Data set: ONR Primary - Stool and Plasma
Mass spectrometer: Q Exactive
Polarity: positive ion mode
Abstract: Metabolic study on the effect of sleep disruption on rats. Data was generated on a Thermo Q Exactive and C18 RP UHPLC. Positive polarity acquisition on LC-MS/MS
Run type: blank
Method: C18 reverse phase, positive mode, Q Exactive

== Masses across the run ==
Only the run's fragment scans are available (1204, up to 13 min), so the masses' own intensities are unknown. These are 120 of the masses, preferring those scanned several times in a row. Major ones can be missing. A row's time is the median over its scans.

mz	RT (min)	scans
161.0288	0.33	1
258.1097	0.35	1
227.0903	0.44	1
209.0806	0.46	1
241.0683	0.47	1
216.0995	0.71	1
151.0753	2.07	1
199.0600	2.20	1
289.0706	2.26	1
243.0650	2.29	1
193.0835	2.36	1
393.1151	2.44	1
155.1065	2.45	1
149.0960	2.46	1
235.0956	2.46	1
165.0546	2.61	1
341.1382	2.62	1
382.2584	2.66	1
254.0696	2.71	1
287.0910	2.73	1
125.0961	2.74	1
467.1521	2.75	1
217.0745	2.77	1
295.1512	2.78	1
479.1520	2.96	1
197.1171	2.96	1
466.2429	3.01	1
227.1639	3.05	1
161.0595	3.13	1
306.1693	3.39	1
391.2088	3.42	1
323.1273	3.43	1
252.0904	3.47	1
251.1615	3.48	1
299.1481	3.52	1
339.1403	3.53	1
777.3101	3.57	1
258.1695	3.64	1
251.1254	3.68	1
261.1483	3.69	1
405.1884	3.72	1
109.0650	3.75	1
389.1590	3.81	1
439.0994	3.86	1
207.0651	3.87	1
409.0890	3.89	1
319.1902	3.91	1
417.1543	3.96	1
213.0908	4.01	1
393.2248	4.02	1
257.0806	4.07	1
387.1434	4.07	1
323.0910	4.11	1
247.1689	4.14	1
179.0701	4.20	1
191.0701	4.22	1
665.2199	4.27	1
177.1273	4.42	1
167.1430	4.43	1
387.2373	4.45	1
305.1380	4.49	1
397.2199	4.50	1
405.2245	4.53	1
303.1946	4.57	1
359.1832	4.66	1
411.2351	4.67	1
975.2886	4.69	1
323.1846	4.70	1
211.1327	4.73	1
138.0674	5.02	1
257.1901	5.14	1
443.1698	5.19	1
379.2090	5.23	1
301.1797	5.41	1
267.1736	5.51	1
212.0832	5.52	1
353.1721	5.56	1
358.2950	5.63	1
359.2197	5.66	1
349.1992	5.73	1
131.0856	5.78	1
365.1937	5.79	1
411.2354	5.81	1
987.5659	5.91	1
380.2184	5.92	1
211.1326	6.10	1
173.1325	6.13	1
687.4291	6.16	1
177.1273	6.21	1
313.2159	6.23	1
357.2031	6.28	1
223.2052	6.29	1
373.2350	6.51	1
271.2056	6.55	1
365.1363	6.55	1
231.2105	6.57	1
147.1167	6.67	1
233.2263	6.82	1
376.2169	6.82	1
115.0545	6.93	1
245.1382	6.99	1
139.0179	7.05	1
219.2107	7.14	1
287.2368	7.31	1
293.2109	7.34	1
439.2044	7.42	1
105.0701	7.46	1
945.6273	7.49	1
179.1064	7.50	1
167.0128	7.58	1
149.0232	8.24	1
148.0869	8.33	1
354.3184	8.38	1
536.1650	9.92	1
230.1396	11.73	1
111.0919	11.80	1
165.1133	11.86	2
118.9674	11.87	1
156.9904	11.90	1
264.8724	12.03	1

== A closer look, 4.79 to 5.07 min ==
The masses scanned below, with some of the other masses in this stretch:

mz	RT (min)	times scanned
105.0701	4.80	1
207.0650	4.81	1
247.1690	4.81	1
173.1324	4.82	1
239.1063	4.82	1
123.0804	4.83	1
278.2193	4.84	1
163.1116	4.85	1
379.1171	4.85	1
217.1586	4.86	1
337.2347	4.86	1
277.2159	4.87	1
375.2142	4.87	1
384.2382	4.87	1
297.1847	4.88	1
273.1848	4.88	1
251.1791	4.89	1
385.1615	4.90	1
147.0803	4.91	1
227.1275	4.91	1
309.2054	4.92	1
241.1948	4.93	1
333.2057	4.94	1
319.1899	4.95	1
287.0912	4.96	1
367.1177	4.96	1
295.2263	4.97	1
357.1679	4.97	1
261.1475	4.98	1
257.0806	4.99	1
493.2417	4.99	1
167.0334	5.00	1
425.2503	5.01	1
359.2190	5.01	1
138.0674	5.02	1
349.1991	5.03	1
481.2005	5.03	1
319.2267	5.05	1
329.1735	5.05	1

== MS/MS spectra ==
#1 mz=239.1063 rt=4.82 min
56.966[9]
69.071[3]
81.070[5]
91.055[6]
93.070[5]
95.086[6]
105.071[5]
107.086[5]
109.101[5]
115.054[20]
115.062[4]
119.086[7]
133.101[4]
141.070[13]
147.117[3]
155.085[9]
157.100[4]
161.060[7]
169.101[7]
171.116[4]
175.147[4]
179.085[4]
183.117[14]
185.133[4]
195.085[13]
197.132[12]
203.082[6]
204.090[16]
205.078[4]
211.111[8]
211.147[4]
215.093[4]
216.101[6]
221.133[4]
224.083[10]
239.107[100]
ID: Ion formula probably C16H15O2+. This scan alone may not settle the call.

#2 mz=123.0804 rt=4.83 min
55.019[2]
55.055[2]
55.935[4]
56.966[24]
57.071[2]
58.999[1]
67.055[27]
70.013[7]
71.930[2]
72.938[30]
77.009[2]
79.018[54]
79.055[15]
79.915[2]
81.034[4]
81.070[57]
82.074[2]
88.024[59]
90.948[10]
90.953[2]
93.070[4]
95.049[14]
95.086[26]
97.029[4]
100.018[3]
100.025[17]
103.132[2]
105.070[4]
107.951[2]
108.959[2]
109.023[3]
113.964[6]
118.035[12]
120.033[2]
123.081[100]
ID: C8H11O+; most likely C8H10O as [M+H]+. No structure assigned.

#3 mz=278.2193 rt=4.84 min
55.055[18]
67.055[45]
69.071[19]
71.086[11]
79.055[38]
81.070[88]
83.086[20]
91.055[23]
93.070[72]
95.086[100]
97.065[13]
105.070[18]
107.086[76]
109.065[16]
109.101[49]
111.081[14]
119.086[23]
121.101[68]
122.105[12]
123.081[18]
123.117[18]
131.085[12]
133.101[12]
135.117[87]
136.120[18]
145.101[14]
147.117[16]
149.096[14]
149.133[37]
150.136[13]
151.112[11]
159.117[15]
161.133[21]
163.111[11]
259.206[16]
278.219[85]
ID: C18H29O2+; most likely C18H30O3 as [M+H-H2O]+. No structure assigned. The selected precursor is its M+1 isotope peak.

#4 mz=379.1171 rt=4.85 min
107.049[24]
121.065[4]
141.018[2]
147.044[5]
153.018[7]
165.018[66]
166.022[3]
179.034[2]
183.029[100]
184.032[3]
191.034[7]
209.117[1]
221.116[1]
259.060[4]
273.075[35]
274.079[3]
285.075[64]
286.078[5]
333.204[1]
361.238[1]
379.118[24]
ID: C22H19O6+; most likely C22H18O6 as [M+H]+. No structure assigned. Class: Diarylheptanoids.
Possible structures for C22H18O6 [M+H]+ (probability):
Phelligrin A, O=C1CC(c2ccc(O)cc2)Oc2cc(O)c(Cc3ccccc3O)c(O)c21: 13%
O=C1CC(c2ccc(O)cc2)Oc2c(Cc3ccccc3O)c(O)cc(O)c21 (in silico): 4%
not listed: 83%

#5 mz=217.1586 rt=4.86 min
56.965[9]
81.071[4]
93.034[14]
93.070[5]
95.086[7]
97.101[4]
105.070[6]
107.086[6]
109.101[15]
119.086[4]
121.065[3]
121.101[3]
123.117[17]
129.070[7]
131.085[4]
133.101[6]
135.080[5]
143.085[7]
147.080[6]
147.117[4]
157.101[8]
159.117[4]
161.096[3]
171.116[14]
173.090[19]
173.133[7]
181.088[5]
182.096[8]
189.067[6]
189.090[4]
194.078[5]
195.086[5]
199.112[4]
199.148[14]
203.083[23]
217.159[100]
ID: The ion is C15H21O+.

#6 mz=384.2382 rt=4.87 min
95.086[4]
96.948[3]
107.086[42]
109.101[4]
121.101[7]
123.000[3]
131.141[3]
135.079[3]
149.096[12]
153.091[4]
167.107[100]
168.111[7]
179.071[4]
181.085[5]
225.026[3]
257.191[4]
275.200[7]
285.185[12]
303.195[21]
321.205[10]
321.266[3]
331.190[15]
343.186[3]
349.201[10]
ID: C20H34NO6+; most likely C20H30O6 as [M+NH4]+. No structure assigned. Class: Prenol lipids.

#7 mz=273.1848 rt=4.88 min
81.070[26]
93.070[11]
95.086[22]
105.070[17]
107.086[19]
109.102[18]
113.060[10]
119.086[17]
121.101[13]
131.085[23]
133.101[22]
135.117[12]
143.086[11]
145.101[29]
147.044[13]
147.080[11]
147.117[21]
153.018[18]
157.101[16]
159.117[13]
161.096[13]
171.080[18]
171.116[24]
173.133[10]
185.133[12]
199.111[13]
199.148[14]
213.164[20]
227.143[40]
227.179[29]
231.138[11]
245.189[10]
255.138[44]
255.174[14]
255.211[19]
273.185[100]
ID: The ion is C18H25O2+.

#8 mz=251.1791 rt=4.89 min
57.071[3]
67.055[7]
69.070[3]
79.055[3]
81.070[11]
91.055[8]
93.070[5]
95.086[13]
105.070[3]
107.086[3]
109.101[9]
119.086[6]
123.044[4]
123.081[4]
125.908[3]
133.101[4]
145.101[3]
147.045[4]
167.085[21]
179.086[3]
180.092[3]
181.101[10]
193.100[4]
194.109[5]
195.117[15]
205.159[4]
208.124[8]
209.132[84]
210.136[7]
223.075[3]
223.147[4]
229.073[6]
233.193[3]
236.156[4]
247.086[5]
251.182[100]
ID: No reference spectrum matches. Formula candidates: C19H23+ 0.83. Losses from the precursor: C3H6 to 209.132, C4H8 to 195.117. Small ions: 109.101 C8H13+, 95.086 C7H11+, 91.055 C7H7+, 81.070 C6H9+, 67.055 C5H7+.

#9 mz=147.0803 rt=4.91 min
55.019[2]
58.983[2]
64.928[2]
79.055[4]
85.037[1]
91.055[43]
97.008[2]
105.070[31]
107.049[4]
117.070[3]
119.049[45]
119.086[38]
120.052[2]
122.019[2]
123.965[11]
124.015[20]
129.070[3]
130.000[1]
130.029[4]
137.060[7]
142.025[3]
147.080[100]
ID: The ion is C10H11O+. Class: Benzene and substituted derivatives.

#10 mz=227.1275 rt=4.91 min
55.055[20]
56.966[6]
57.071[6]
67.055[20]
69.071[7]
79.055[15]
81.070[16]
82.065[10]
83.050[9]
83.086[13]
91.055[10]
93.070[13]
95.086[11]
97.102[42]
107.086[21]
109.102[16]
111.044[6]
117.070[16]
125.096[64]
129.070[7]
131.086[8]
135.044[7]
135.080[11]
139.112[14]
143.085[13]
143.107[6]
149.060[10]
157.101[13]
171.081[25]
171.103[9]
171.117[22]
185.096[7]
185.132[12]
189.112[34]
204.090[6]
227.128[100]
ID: C12H19O4+; most likely C12H18O4 as [M+H]+. No structure assigned. This scan alone may not settle the call.
Possible structures for C12H18O4 [M+H]+ (probability):
C#CCOC(=O)CCCCCCCC(=O)O (in silico): 12%
8-but-3-yn-2-yloxy-8-oxooctanoic acid, C#CC(C)OC(=O)CCCCCCC(=O)O: 3%
not listed: 85%

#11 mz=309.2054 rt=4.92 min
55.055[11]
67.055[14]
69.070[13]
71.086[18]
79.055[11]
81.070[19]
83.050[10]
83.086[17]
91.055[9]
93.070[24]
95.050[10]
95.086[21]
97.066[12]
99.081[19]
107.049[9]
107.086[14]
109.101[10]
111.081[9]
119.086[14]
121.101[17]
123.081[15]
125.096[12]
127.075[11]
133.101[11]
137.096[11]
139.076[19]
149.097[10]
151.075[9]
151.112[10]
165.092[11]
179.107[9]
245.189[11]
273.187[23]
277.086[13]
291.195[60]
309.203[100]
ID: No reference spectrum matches. No formula scored well. Losses from the precursor: H2O to 291.195, CH2O2 + H2O to 245.189. Small ions: 99.081 C6H11O+, 95.086 C7H11+, 93.070 C7H9+, 81.070 C6H9+, 71.086 C5H11+.

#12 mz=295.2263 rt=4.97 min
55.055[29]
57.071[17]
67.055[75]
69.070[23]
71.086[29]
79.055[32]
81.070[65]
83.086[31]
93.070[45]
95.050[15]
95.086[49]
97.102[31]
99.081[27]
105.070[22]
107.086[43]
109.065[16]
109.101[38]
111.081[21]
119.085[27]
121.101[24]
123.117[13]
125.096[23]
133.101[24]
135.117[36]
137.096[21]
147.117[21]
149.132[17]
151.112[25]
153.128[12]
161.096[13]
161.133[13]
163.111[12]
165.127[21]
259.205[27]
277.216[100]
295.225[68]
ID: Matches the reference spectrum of FA 18:3;O: C18H30O3, ion [M+H]+. Class: fatty acid.

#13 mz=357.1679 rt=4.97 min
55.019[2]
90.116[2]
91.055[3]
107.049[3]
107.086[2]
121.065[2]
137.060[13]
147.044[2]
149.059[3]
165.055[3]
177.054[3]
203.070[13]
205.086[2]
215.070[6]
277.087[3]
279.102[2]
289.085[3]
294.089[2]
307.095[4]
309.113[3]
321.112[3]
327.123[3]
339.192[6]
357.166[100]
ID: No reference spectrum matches. No formula scored well. Small ions: 121.065 C8H9O+, 107.086 C8H11+, 107.049 C7H7O+, 91.055 C7H7+. Often a marker: 91.055 (benzyl or tropylium); isomers are possible.

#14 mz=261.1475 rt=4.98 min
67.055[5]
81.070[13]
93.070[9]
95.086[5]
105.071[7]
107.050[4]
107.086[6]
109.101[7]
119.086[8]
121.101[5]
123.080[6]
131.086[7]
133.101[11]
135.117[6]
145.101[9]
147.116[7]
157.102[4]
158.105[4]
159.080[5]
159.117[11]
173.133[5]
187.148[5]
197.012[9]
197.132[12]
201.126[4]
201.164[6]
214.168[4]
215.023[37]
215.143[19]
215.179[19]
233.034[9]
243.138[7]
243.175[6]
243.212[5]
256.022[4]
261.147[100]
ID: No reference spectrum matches. No formula scored well. Losses from the precursor: H2O to 243.138, CH2O2 to 215.143, CH2O2 + H2O to 197.132, C2H2O3 to 187.148. Small ions: 159.117 C12H15+, 145.101 C11H13+, 133.101 C10H13+, 93.070 C7H9+, 81.070 C6H9+.

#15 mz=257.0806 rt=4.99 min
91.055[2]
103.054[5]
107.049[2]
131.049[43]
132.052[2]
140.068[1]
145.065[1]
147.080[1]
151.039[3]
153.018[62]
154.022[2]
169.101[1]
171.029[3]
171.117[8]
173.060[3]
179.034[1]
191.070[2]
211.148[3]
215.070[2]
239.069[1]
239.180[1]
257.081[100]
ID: [M+H]+, C15H12O4, O=C1CC(c2ccccc2)Oc2cc(O)cc(O)c21, Pinocembrin [level 2] Isomers are not excluded. Compound class: Phenylpropanoids and polyketides / Flavonoids.

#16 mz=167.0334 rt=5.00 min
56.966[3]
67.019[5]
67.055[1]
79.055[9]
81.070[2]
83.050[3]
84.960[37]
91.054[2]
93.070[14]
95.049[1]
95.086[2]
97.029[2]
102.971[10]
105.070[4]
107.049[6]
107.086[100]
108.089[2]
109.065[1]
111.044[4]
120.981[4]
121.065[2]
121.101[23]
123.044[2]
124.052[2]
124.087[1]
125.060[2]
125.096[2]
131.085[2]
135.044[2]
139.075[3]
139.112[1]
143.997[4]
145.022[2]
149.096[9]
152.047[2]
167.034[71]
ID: Ion formula probably C8H7O4+. Another ion of the same compound would help confirm this. Some main peaks are unassigned, so the spectrum may be mixed.

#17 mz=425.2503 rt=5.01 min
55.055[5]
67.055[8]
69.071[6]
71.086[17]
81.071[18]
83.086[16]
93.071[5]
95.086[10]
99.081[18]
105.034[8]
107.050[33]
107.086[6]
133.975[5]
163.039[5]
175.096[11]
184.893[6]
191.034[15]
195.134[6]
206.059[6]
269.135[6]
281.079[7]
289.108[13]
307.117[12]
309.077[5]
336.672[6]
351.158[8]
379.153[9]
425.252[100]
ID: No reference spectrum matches. No formula scored well. Small ions: 107.050 C7H7O+, 99.081 C6H11O+, 83.086 C6H11+, 81.071 C6H9+, 71.086 C5H11+.

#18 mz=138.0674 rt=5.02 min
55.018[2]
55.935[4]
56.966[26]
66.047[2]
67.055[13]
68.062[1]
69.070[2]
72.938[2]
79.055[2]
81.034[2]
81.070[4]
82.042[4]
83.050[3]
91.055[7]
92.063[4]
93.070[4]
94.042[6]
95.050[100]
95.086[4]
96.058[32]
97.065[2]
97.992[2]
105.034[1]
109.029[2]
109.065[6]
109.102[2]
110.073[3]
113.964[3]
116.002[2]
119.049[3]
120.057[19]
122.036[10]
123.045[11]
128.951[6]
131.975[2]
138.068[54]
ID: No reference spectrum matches. No formula scored well. Losses from the precursor: H2O to 120.057, C2H2O to 96.058. Small ions: 123.045 C7H7O2+, 109.065 C7H9O+, 95.050 C6H7O+, 91.055 C7H7+, 67.055 C5H7+.

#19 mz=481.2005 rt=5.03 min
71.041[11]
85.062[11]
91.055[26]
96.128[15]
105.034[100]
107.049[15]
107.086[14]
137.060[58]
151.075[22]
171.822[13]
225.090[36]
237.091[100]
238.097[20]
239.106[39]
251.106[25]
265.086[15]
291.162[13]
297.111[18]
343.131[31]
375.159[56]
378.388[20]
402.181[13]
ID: C31H29O5+; most likely C31H28O5 as [M+H]+. No structure assigned.

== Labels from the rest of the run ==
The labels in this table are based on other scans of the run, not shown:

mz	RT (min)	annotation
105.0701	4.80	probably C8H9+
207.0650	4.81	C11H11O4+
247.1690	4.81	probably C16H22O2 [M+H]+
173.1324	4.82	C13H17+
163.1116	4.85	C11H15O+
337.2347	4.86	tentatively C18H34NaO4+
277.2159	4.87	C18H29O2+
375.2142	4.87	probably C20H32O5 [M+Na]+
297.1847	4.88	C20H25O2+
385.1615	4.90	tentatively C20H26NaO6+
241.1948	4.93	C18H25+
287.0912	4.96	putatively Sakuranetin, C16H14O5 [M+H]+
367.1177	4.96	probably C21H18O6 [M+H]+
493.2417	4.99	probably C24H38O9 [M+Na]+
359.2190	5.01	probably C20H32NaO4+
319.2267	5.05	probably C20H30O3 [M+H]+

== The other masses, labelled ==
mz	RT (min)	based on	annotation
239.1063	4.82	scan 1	tentatively C16H15O2+
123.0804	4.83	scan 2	probably C8H10O [M+H]+
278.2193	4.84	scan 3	perhaps an isotope peak of C18H29O2+
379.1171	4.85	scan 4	probably C22H18O6 [M+H]+
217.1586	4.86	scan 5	C15H21O+
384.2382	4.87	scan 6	probably C20H30O6 [M+NH4]+
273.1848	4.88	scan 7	C18H25O2+
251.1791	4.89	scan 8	unknown
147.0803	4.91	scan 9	C10H11O+
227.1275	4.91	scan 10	probably C12H18O4 [M+H]+
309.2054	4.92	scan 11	unknown
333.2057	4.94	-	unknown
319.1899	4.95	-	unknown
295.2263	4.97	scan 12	putatively FA 18:3;O, C18H30O3 [M+H]+
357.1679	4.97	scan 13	unknown
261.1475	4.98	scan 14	unknown
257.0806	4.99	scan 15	putatively Pinocembrin, C15H12O4 [M+H]+
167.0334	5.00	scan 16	tentatively C8H7O4+ (the spectrum may be mixed)
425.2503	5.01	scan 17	unknown
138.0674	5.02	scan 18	unknown
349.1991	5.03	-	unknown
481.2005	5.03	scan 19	probably C31H28O5 [M+H]+
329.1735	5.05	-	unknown